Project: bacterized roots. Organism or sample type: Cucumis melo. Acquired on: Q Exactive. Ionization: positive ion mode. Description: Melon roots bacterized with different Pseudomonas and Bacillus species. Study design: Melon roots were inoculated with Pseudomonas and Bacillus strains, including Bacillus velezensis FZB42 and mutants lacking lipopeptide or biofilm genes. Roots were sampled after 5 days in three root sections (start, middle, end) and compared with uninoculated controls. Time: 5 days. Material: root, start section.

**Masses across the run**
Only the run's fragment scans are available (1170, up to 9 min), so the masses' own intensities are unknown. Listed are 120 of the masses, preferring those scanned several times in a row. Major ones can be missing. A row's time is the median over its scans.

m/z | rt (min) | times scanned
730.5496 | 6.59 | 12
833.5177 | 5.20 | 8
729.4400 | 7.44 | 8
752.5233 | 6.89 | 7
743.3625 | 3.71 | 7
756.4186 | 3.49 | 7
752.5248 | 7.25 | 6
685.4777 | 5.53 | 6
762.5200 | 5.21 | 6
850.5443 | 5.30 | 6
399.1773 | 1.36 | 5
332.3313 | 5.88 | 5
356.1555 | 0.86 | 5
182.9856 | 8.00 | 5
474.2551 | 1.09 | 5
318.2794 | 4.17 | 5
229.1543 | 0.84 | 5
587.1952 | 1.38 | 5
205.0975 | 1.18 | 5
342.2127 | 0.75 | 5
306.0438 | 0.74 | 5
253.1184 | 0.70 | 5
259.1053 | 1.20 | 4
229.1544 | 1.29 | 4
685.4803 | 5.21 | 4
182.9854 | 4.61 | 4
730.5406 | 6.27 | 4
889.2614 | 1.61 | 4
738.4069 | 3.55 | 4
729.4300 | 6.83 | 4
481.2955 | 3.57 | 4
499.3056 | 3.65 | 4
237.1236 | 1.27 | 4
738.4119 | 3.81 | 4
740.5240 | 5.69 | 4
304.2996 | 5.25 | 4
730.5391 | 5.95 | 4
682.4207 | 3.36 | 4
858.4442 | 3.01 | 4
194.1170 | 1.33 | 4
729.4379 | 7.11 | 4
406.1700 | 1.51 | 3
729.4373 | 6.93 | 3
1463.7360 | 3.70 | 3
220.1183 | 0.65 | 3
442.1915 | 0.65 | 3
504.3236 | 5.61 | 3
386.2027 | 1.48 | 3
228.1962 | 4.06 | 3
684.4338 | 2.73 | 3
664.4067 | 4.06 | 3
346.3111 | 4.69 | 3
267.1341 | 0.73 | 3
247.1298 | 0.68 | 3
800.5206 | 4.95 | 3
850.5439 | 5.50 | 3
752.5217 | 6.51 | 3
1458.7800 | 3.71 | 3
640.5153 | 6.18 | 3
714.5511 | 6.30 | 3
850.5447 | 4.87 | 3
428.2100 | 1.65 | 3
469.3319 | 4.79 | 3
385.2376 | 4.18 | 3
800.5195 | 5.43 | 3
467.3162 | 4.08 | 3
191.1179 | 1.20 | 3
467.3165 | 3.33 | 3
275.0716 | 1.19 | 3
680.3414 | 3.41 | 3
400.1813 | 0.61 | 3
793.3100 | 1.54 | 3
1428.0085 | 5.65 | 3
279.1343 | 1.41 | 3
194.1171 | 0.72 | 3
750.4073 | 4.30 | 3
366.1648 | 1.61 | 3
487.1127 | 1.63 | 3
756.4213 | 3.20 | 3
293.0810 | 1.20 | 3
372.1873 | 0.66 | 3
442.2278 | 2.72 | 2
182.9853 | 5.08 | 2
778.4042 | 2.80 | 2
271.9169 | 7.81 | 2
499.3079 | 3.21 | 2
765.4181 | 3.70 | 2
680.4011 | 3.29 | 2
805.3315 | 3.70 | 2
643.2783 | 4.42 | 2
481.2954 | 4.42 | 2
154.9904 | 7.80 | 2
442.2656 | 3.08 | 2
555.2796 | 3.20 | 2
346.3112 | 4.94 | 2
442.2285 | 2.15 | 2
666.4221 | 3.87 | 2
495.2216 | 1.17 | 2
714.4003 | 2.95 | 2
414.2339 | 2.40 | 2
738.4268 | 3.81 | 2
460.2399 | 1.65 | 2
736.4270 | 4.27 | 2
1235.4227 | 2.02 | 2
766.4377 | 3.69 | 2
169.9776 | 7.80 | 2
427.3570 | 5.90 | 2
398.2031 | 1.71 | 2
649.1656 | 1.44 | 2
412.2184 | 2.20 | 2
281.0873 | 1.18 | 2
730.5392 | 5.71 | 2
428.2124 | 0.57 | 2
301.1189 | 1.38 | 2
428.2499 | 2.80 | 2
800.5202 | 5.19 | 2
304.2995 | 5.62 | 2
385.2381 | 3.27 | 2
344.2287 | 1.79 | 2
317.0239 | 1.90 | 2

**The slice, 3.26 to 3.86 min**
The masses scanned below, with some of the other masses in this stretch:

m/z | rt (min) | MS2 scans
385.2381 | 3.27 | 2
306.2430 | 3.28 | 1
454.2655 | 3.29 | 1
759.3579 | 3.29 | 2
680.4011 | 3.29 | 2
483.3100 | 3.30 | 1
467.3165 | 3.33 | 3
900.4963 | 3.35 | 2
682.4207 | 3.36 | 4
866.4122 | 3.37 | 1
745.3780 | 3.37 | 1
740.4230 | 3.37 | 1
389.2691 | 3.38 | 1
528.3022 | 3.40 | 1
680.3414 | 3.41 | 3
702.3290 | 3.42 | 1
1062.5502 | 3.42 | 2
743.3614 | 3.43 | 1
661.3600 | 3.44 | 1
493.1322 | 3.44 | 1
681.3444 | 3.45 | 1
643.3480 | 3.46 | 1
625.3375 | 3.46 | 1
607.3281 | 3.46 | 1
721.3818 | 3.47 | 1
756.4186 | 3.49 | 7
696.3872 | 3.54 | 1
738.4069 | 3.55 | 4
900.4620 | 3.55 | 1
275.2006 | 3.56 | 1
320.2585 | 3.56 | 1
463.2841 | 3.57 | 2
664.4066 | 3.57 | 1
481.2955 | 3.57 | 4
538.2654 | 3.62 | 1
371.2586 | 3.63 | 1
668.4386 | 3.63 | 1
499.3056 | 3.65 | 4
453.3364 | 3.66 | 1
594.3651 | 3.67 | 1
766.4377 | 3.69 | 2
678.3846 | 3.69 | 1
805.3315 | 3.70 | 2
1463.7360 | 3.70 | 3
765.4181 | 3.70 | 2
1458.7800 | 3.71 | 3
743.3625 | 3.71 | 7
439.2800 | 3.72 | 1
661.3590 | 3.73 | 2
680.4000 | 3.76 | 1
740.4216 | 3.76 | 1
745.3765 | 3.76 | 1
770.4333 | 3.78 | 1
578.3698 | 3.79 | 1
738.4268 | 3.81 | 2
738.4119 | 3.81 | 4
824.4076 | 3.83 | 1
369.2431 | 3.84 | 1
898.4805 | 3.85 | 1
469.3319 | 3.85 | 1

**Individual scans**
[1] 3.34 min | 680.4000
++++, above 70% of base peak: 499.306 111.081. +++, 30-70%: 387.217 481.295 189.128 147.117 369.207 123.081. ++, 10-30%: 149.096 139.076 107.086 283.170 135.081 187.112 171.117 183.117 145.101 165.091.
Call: C36H58NO11+; most likely C36H54O11 as [M+NH4]+. No structure assigned. Class: Steroids and steroid derivatives.
Fragment ions: 107.086 = C8H11+ | 111.081 = C7H11O+ | 123.081 = C8H11O+ | 135.081 = C9H11O+ | 139.076 = C8H11O2+ | 145.101 = C11H13+ | 147.117 = C11H15+ | 149.096 = C10H13O+ | 165.091 = C10H13O2+ | 171.117 = C13H15+ | 183.117 = C14H15+ | 187.112 = C13H15O+ | 189.128 = C13H17O+ | 283.170 = C19H23O2+ | 369.207 = C23H29O4+ | 387.217 = C23H31O5+ | 499.306 = C30H43O6+

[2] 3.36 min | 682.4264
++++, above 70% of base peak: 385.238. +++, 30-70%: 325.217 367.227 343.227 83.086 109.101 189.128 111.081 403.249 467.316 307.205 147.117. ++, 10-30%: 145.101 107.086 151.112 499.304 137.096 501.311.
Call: Small ions: 151.112 C10H15O+, 147.117 C11H15+, 145.101 C11H13+, 137.096 C9H13O+, 111.081 C7H11O+, 109.101 C8H13+, 107.086 C8H11+, 83.086 C6H11+.

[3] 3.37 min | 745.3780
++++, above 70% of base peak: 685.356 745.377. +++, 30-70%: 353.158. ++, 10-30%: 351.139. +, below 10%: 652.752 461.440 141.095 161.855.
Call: [M+Na]+ of C38H58O13; a weak lead is CC(=O)OC(C)(C)C=CC(=O)C(C)(O)C1C(O)CC2(C)C3CC=C4C(CC(OC5OC(CO)C(O)C(O)C5O)C(O)C4(C)C)C3(C)C(=O)CC12C or something close to it. Class: Steroids and steroid derivatives.
Fragment ions: 351.139 = C25H19O2+ | 353.158 = C16H26NaO7+ | 685.356 = C36H54NaO11+ | 745.377 = C38H58NaO13+ (precursor)
Chance of each structure for C38H58O13 [M+Na]+: CC(=O)OC(C)(C)C=CC(=O)C(C)(O)C1C(O)CC2(C)C3CC=C4C(CC(OC5OC(CO)C(O)C(O)C5O)C(O)C4(C)C)C3(C)C(=O)CC12C 37% | CC(=O)OC(C)(C)C=CC(=O)C(C)(O)C1C(O)CC2(C)C3CC=C4C(CC(O)C(OC5OC(CO)C(O)C(O)C5O)C4(C)C)C3(C)C(=O)CC12C (in silico) 4% | something else 59%

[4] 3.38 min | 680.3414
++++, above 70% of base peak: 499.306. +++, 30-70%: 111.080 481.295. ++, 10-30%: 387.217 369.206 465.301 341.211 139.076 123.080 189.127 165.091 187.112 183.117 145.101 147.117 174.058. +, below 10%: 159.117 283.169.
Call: Small ions: 159.117 C12H15+, 147.117 C11H15+, 145.101 C11H13+, 139.076 C8H11O2+, 123.080 C8H11O+, 111.080 C7H11O+. Candidate ion formulas, none certain: C36H51NNaO10+, score 0.11.

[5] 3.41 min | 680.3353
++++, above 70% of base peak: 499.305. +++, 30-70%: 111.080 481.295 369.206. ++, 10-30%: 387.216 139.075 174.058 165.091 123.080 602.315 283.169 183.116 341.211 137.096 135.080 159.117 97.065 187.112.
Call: Small ions: 159.117 C12H15+, 137.096 C9H13O+, 135.080 C9H11O+, 123.080 C8H11O+, 111.080 C7H11O+, 97.065 C6H9O+.

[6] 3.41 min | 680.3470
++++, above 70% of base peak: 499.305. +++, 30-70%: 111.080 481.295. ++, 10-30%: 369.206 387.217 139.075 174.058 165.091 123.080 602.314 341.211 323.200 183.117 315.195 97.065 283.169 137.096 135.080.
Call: Small ions: 137.096 C9H13O+, 135.080 C9H11O+, 123.080 C8H11O+, 111.080 C7H11O+, 97.065 C6H9O+. Candidate ion formulas, none certain: C35H54NO10S+, score 0.12.

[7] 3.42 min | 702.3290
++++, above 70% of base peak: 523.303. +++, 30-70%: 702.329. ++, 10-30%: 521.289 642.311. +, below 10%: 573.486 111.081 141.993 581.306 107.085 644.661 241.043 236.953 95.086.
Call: Ion formula probably C35H53NNaO10S+.
Fragment ions: 111.081 = C7H11O+ | 642.311 = C35H48NO8S+ | 702.329 = C35H53NNaO10S+ (precursor)

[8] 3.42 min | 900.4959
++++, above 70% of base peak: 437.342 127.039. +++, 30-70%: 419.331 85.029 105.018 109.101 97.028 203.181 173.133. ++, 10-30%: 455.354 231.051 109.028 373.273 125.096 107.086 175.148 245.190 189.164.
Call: Ion formula probably C45H74NO17+.
Fragment ions: 85.029 = C4H5O2+ | 97.028 = C5H5O2+ | 105.018 = C3H5O4+ | 107.086 = C8H11+ | 109.028 = C6H5O2+ | 109.101 = C8H13+ | 125.096 = C8H13O+ | 127.039 = C6H7O3+ | 173.133 = C13H17+ | 175.148 = C13H19+ | 189.164 = C14H21+ | 231.051 = C9H11O7+ | 245.190 = C17H25O+ | 373.273 = C24H37O3+ | 419.331 = C30H43O+ | 437.342 = C30H45O2+

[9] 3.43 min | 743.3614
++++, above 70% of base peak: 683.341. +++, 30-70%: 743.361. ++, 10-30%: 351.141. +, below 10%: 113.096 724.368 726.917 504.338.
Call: [M+Na]+ of C38H56O13; probably Cucurbitacin B 2-O-beta-D-glucoside, CC(=O)OC(C)(C)C=CC(=O)C(C)(O)C1C(O)CC2(C)C3CC=C4C(CC(OC5OC(CO)C(O)C(O)C5O)C(=O)C4(C)C)C3(C)C(=O)CC12C or a near isomer. Class: Steroids and steroid derivatives.
Fragment ions: 351.141 = C16H24NaO7+ | 683.341 = C36H52NaO11+ | 743.361 = C38H56NaO13+ (precursor)
Chance of each structure for C38H56O13 [M+Na]+: Cucurbitacin B 2-O-beta-D-glucoside, CC(=O)OC(C)(C)C=CC(=O)C(C)(O)C1C(O)CC2(C)C3CC=C4C(CC(OC5OC(CO)C(O)C(O)C5O)C(=O)C4(C)C)C3(C)C(=O)CC12C 49% | CC(=O)OC(C)(C)C=CC(=O)C(C)(O)C1C(OC2OC(CO)C(O)C(O)C2O)CC2(C)C3CC=C4C(CC(O)C(=O)C4(C)C)C3(C)C(=O)CC12C 5% | CC(=O)OC(C)(C)C=CC(=O)C(C)(O)C1C(O)CC2(C)C3CC=C4C(CC5OC6OC(CO)C(O)C(O)C6OC5(O)C4(C)C)C3(C)C(=O)CC12C 5% | something else 41%

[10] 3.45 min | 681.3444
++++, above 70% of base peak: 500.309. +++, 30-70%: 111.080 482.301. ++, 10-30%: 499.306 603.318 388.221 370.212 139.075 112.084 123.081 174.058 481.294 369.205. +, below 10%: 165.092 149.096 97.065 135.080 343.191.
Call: Small ions: 165.092 C10H13O2+, 149.096 C10H13O+, 123.081 C8H11O+, 111.080 C7H11O+, 97.065 C6H9O+.

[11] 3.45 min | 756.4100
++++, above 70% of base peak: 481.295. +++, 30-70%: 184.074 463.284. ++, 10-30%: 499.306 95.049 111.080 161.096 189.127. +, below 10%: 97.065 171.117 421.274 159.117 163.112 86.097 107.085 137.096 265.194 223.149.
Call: Small ions: 171.117 C13H15+, 111.080 C7H11O+, 97.065 C6H9O+, 95.049 C6H7O+.

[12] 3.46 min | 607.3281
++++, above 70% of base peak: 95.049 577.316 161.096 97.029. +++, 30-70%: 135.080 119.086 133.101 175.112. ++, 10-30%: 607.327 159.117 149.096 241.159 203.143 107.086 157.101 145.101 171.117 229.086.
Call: Ion formula probably C36H47O8+. This ion alone may not settle the call.
Fragment ions: 95.049 = C6H7O+ | 97.029 = C5H5O2+ | 107.086 = C8H11+ | 119.086 = C9H11+ | 133.101 = C10H13+ | 135.080 = C9H11O+ | 145.101 = C11H13+ | 149.096 = C10H13O+ | 157.101 = C12H13+ | 159.117 = C12H15+ | 161.096 = C11H13O+ | 171.117 = C13H15+ | 175.112 = C12H15O+ | 203.143 = C14H19O+ | 229.086 = C14H13O3+ | 241.159 = C17H21O+ | 577.316 = C35H45O7+ | 607.327 = C36H47O8+ (precursor)

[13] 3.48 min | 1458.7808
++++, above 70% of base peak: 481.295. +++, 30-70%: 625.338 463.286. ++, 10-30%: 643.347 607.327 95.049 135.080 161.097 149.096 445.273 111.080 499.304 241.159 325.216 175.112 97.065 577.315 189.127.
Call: [2M+NH4]+ of C38H56O13; a weak lead is Cucurbitacin B 2-O-beta-D-glucoside, CC(=O)OC(C)(C)C=CC(=O)C(C)(O)C1C(O)CC2(C)C3CC=C4C(CC(OC5OC(CO)C(O)C(O)C5O)C(=O)C4(C)C)C3(C)C(=O)CC12C or something close to it. Class: Steroids and steroid derivatives. This ion alone may not settle the call.
Fragment ions: 95.049 = C6H7O+ | 97.065 = C6H9O+ | 111.080 = C7H11O+ | 135.080 = C9H11O+ | 149.096 = C10H13O+ | 161.097 = C11H13O+ | 175.112 = C12H15O+ | 189.127 = C13H17O+ | 241.159 = C17H21O+ | 325.216 = C22H29O2+ | 445.273 = C30H37O3+ | 463.286 = C30H39O4+ | 481.295 = C30H41O5+ | 499.304 = C30H43O6+

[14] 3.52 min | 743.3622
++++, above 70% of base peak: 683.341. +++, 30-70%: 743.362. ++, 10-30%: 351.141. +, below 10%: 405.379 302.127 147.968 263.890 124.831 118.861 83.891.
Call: C38H56NaO13+; most likely C38H56O13 as [M+Na]+. No structure assigned.
Fragment ions: 351.141 = C16H24NaO7+ | 683.341 = C36H52NaO11+ | 743.362 = C38H56NaO13+ (precursor)

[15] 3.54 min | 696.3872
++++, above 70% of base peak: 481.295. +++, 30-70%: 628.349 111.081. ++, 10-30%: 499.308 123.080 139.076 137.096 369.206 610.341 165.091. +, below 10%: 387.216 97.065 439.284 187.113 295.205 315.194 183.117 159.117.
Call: Small ions: 123.080 C8H11O+, 111.081 C7H11O+, 97.065 C6H9O+. Candidate ion formulas, none certain: C36H59NO10P+, score 0.29.

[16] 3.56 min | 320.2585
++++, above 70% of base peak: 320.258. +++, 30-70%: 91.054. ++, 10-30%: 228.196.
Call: C20H34NO2+; most likely C20H34NO2 as [M]+. No structure assigned. Class: Benzene and substituted derivatives.
Fragment ions: 91.054 = C7H7+ | 228.196 = C13H26NO2+ | 320.258 = C20H34NO2+ (precursor)
Chance of each structure for C20H34NO2 [M]+: C[N+](C)(CCCCCCCCCCC(=O)O)Cc1ccccc1 (in silico) 16% | something else 84%

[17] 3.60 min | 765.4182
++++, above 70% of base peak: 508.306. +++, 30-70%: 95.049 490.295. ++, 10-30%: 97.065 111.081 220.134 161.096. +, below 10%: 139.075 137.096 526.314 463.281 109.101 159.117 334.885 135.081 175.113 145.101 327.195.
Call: Small ions: 159.117 C12H15+, 137.096 C9H13O+, 111.081 C7H11O+, 109.101 C8H13+, 97.065 C6H9O+, 95.049 C6H7O+.

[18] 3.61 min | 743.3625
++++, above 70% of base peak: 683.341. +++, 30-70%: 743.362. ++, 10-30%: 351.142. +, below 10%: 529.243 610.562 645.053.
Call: [M+Na]+ of C38H56O13; probably Cucurbitacin B 2-O-beta-D-glucoside, CC(=O)OC(C)(C)C=CC(=O)C(C)(O)C1C(O)CC2(C)C3CC=C4C(CC(OC5OC(CO)C(O)C(O)C5O)C(=O)C4(C)C)C3(C)C(=O)CC12C or a near isomer. Class: Steroids and steroid derivatives.
Fragment ions: 351.142 = C16H24NaO7+ | 683.341 = C36H52NaO11+ | 743.362 = C38H56NaO13+ (precursor)
Chance of each structure for C38H56O13 [M+Na]+: Cucurbitacin B 2-O-beta-D-glucoside, CC(=O)OC(C)(C)C=CC(=O)C(C)(O)C1C(O)CC2(C)C3CC=C4C(CC(OC5OC(CO)C(O)C(O)C5O)C(=O)C4(C)C)C3(C)C(=O)CC12C 49% | CC(=O)OC(C)(C)C=CC(=O)C(C)(O)C1C(OC2OC(CO)C(O)C(O)C2O)CC2(C)C3CC=C4C(CC(O)C(=O)C4(C)C)C3(C)C(=O)CC12C 5% | CC(=O)OC(C)(C)C=CC(=O)C(C)(O)C1C(O)CC2(C)C3CC=C4C(CC5OC6OC(CO)C(O)C(O)C6OC5(O)C4(C)C)C3(C)C(=O)CC12C 5% | something else 41%

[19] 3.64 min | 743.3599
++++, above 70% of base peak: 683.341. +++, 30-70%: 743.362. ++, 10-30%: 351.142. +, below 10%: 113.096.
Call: [M+Na]+ of C38H56O13; a weak lead is Cucurbitacin B 2-O-beta-D-glucoside, CC(=O)OC(C)(C)C=CC(=O)C(C)(O)C1C(O)CC2(C)C3CC=C4C(CC(OC5OC(CO)C(O)C(O)C5O)C(=O)C4(C)C)C3(C)C(=O)CC12C or something close to it. Class: Steroids and steroid derivatives.
Fragment ions: 351.142 = C16H24NaO7+ | 683.341 = C36H52NaO11+ | 743.362 = C38H56NaO13+ (precursor)
Chance of each structure for C38H56O13 [M+Na]+: Cucurbitacin B 2-O-beta-D-glucoside, CC(=O)OC(C)(C)C=CC(=O)C(C)(O)C1C(O)CC2(C)C3CC=C4C(CC(OC5OC(CO)C(O)C(O)C5O)C(=O)C4(C)C)C3(C)C(=O)CC12C 12% | something else 88%

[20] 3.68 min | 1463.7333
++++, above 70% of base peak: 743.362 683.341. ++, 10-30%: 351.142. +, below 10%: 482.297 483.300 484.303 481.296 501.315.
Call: Appears at about the same time as scan 18, and the two masses fit one molecule, C38H56O13, as [M+Na]+ there and [2M+Na]+ here. That would make the ion C76H112NaO26+.

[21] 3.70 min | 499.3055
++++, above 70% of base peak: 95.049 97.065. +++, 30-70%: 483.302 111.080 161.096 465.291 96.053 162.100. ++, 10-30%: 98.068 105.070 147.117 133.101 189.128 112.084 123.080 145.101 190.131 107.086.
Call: C30H43O6+; most likely C30H42O6 as [M+H]+. No structure assigned. Class: Steroids and steroid derivatives.
Fragment ions: 95.049 = C6H7O+ | 97.065 = C6H9O+ | 105.070 = C8H9+ | 107.086 = C8H11+ | 111.080 = C7H11O+ | 123.080 = C8H11O+ | 133.101 = C10H13+ | 145.101 = C11H13+ | 147.117 = C11H15+ | 161.096 = C11H13O+ | 189.128 = C13H17O+
Chance of each structure for C30H42O6 [M+H]+: C=C(C)C=CC(=O)C(C)(O)C1C(O)CC2(C)C3CC=C4C(CC(O)C(=O)C4(C)C)C3(C)C(=O)CC12C 14% | something else 86%

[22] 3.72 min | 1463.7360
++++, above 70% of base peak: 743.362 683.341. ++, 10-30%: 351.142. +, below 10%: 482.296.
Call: Appears at about the same time as scan 18, and together they fit one molecule, C38H56O13, as [M+Na]+ there and [2M+Na]+ here. That would make the ion C76H112NaO26+.

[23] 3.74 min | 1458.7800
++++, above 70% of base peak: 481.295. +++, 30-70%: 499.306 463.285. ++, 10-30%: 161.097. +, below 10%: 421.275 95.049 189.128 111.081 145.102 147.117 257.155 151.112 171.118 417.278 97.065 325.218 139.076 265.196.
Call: [2M+NH4]+ of C38H56O13; a weak lead is Cucurbitacin B 2-O-beta-D-glucoside, CC(=O)OC(C)(C)C=CC(=O)C(C)(O)C1C(O)CC2(C)C3CC=C4C(CC(OC5OC(CO)C(O)C(O)C5O)C(=O)C4(C)C)C3(C)C(=O)CC12C or something close to it. Class: Steroids and steroid derivatives. This ion alone may not settle the call.
Fragment ions: 95.049 = C6H7O+ | 111.081 = C7H11O+ | 161.097 = C11H13O+ | 189.128 = C13H17O+ | 421.275 = C28H37O3+ | 463.285 = C30H39O4+ | 481.295 = C30H41O5+ | 499.306 = C30H43O6+

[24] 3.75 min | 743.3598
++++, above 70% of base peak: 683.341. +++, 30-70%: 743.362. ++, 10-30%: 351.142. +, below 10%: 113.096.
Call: [M+Na]+ of C38H56O13; a weak lead is Cucurbitacin B 2-O-beta-D-glucoside, CC(=O)OC(C)(C)C=CC(=O)C(C)(O)C1C(O)CC2(C)C3CC=C4C(CC(OC5OC(CO)C(O)C(O)C5O)C(=O)C4(C)C)C3(C)C(=O)CC12C or something close to it. Class: Steroids and steroid derivatives.
Fragment ions: 351.142 = C16H24NaO7+ | 683.341 = C36H52NaO11+ | 743.362 = C38H56NaO13+ (precursor)
Chance of each structure for C38H56O13 [M+Na]+: Cucurbitacin B 2-O-beta-D-glucoside, CC(=O)OC(C)(C)C=CC(=O)C(C)(O)C1C(O)CC2(C)C3CC=C4C(CC(OC5OC(CO)C(O)C(O)C5O)C(=O)C4(C)C)C3(C)C(=O)CC12C 12% | something else 88%

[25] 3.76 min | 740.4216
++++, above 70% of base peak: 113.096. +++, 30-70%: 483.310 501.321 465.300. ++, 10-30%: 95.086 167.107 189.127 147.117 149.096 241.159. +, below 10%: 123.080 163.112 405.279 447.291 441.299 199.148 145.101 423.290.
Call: C38H62NO13+; most likely C38H58O13 as [M+NH4]+. No structure assigned.
Fragment ions: 95.086 = C7H11+ | 113.096 = C7H13O+ | 123.080 = C8H11O+ | 145.101 = C11H13+ | 147.117 = C11H15+ | 149.096 = C10H13O+ | 163.112 = C11H15O+ | 167.107 = C10H15O2+ | 189.127 = C13H17O+ | 199.148 = C15H19+ | 241.159 = C17H21O+ | 405.279 = C28H37O2+ | 423.290 = C28H39O3+ | 441.299 = C28H41O4+ | 483.310 = C30H43O5+ | 501.321 = C30H45O6+
Chance of each structure for C38H58O13 [M+NH4]+: Arvenin II, CC(=O)OC(C)(C)CCC(=O)C(C)(O)C1C(O)CC2(C)C3CC=C4C(CC(OC5OC(CO)C(O)C(O)C5O)C(=O)C4(C)C)C3(C)C(=O)CC12C 26% | something else 74%

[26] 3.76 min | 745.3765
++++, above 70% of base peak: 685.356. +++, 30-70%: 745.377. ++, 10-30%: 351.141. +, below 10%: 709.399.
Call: Appears at about the same time as scan 25, and the two masses fit one molecule, C38H58O13, as [M+NH4]+ there and [M+Na]+ here. [M+Na]+ of C38H58O13; probably Arvenin II, CC(=O)OC(C)(C)CCC(=O)C(C)(O)C1C(O)CC2(C)C3CC=C4C(CC(OC5OC(CO)C(O)C(O)C5O)C(=O)C4(C)C)C3(C)C(=O)CC12C or a near isomer. Class: Steroids and steroid derivatives.
Fragment ions: 351.141 = C16H24NaO7+ | 685.356 = C36H54NaO11+ | 745.377 = C38H58NaO13+ (precursor)
Chance of each structure for C38H58O13 [M+Na]+: Arvenin II, CC(=O)OC(C)(C)CCC(=O)C(C)(O)C1C(O)CC2(C)C3CC=C4C(CC(OC5OC(CO)C(O)C(O)C5O)C(=O)C4(C)C)C3(C)C(=O)CC12C 45% | something else 55%

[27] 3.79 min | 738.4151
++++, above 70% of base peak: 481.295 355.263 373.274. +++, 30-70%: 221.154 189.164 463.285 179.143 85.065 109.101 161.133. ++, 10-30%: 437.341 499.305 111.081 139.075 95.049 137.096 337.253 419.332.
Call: Small ions: 161.133 C12H17+, 137.096 C9H13O+, 111.081 C7H11O+, 109.101 C8H13+, 95.049 C6H7O+, 85.065 C5H9O+.

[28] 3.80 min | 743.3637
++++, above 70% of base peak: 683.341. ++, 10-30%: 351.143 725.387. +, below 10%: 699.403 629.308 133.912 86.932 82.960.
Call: [M+Na]+ of C38H56O13; a weak lead is Cucurbitacin B 2-O-beta-D-glucoside, CC(=O)OC(C)(C)C=CC(=O)C(C)(O)C1C(O)CC2(C)C3CC=C4C(CC(OC5OC(CO)C(O)C(O)C5O)C(=O)C4(C)C)C3(C)C(=O)CC12C or something close to it. Class: Steroids and steroid derivatives.
Fragment ions: 683.341 = C36H52NaO11+

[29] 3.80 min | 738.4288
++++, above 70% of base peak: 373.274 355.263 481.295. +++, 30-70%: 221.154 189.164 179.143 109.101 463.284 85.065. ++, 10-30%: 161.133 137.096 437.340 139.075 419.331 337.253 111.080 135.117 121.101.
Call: Small ions: 161.133 C12H17+, 137.096 C9H13O+, 135.117 C10H15+, 121.101 C9H13+, 111.080 C7H11O+, 109.101 C8H13+, 85.065 C5H9O+.

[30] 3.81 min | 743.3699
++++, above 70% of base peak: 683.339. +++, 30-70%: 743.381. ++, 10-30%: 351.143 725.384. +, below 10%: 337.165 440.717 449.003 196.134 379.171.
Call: Candidate ion formulas, none certain: C46H51N2O7+, score 0.17.

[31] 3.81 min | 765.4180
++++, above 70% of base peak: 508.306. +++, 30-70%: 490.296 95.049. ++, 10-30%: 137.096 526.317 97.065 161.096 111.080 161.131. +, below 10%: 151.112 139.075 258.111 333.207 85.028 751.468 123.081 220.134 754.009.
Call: Small ions: 151.112 C10H15O+, 137.096 C9H13O+, 111.080 C7H11O+, 97.065 C6H9O+, 95.049 C6H7O+, 85.028 C4H5O2+. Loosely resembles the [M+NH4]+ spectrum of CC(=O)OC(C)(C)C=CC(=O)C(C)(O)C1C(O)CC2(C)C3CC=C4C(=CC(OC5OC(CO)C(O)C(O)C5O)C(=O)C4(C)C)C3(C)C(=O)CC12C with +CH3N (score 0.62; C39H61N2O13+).

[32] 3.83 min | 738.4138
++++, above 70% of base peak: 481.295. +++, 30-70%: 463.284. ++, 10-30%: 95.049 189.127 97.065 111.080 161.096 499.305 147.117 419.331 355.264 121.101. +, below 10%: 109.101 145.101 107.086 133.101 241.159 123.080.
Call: Small ions: 147.117 C11H15+, 145.101 C11H13+, 133.101 C10H13+, 123.080 C8H11O+, 121.101 C9H13+, 111.080 C7H11O+, 109.101 C8H13+, 107.086 C8H11+, 97.065 C6H9O+, 95.049 C6H7O+.

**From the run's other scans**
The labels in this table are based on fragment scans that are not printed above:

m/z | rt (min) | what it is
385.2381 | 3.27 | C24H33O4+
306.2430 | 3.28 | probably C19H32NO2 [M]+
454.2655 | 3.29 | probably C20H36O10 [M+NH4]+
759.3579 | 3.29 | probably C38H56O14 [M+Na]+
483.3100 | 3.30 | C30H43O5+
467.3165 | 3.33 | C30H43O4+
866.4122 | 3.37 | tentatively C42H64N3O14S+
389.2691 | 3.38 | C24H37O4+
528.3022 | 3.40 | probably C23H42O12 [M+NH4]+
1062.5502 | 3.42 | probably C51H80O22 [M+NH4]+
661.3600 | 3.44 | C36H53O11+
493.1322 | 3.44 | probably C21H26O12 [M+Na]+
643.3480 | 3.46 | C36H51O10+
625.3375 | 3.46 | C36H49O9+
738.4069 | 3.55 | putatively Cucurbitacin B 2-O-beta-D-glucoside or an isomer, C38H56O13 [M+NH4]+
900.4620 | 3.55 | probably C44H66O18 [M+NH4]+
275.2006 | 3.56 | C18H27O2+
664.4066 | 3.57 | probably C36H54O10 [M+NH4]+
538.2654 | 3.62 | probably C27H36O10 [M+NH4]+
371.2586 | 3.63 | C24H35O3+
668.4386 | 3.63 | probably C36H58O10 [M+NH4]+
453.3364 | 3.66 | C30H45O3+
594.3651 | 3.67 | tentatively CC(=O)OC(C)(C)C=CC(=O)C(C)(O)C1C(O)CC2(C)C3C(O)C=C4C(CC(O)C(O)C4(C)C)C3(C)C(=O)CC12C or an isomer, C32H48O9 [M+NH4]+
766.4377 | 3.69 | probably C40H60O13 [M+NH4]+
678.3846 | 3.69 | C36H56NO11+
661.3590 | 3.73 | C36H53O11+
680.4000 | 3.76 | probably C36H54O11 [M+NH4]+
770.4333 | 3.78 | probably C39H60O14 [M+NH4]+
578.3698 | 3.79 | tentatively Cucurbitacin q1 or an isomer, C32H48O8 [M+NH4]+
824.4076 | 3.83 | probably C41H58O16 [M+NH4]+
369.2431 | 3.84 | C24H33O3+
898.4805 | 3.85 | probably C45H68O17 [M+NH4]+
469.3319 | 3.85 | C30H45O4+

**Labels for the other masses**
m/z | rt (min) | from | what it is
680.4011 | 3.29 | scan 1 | probably C36H54O11 [M+NH4]+
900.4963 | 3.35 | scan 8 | tentatively C45H74NO17+
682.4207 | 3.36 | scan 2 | unknown
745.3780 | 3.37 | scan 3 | tentatively CC(=O)OC(C)(C)C=CC(=O)C(C)(O)C1C(O)CC2(C)C3CC=C4C(CC(OC5OC(CO)C(O)C(O)C5O)C(O)C4(C)C)C3(C)C(=O)CC12C or an isomer, C38H58O13 [M+Na]+
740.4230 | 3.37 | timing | probably [M+NH4]+ of the molecule that gives 745.3780 (C38H58O13)
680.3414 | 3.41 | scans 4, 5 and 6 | unknown
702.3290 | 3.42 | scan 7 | tentatively C35H53NNaO10S+
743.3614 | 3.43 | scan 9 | likely Cucurbitacin B 2-O-beta-D-glucoside or an isomer, C38H56O13 [M+Na]+
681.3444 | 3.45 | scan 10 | unknown
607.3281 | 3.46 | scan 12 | tentatively C36H47O8+
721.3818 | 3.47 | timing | probably [M+H]+ of the molecule that gives 743.3614 (likely Cucurbitacin B 2-O-beta-D-glucoside or an isomer)
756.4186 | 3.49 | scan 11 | unknown
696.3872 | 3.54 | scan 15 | unknown
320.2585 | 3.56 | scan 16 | probably C20H34NO2 [M]+
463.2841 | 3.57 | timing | probably [M+H-2H2O]+ of the molecule that gives 499.3056 (C30H42O6)
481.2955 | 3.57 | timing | probably [M+H-H2O]+ of the molecule that gives 499.3056 (C30H42O6)
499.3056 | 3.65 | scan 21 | probably C30H42O6 [M+H]+
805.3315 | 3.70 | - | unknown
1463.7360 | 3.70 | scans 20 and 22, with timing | probably [2M+Na]+ of the molecule that gives 743.3625 (likely Cucurbitacin B 2-O-beta-D-glucoside or an isomer)
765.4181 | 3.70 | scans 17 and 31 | unknown
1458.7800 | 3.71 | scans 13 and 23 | tentatively Cucurbitacin B 2-O-beta-D-glucoside or an isomer, C38H56O13 [2M+NH4]+
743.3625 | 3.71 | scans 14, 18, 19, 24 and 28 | likely Cucurbitacin B 2-O-beta-D-glucoside or an isomer, C38H56O13 [M+Na]+
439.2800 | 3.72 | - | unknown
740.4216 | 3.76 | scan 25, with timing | probably [M+NH4]+ of the molecule that gives 745.3765 (likely Arvenin II or an isomer)
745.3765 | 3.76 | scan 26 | likely Arvenin II or an isomer, C38H58O13 [M+Na]+
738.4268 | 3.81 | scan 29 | unknown
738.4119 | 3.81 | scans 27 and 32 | unknown

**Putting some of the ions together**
- At 3.37 min, 2 masses probably come from one molecule, tentatively CC(=O)OC(C)(C)C=CC(=O)C(C)(O)C1C(O)CC2(C)C3CC=C4C(CC(OC5OC(CO)C(O)C(O)C5O)C(O)C4(C)C)C3(C)C(=O)CC12C or an isomer (C38H58O13): 745.3780 [M+Na]+ and 740.4230 [M+NH4]+.
- At 3.43 min, 2 masses probably come from one molecule, likely Cucurbitacin B 2-O-beta-D-glucoside or an isomer (C38H56O13): 743.3614 [M+Na]+ and 721.3818 [M+H]+.
- At 3.65 min, 3 masses probably come from one molecule, C30H42O6: 499.3056 [M+H]+, 481.2955 [M+H-H2O]+ and 463.2841 [M+H-2H2O]+.
- At 3.71 min, 2 masses probably come from one molecule, likely Cucurbitacin B 2-O-beta-D-glucoside or an isomer (C38H56O13): 743.3625 [M+Na]+ and 1463.7360 [2M+Na]+.
- At 3.76 min, 2 masses probably come from one molecule, likely Arvenin II or an isomer (C38H58O13): 745.3765 [M+Na]+ and 740.4216 [M+NH4]+.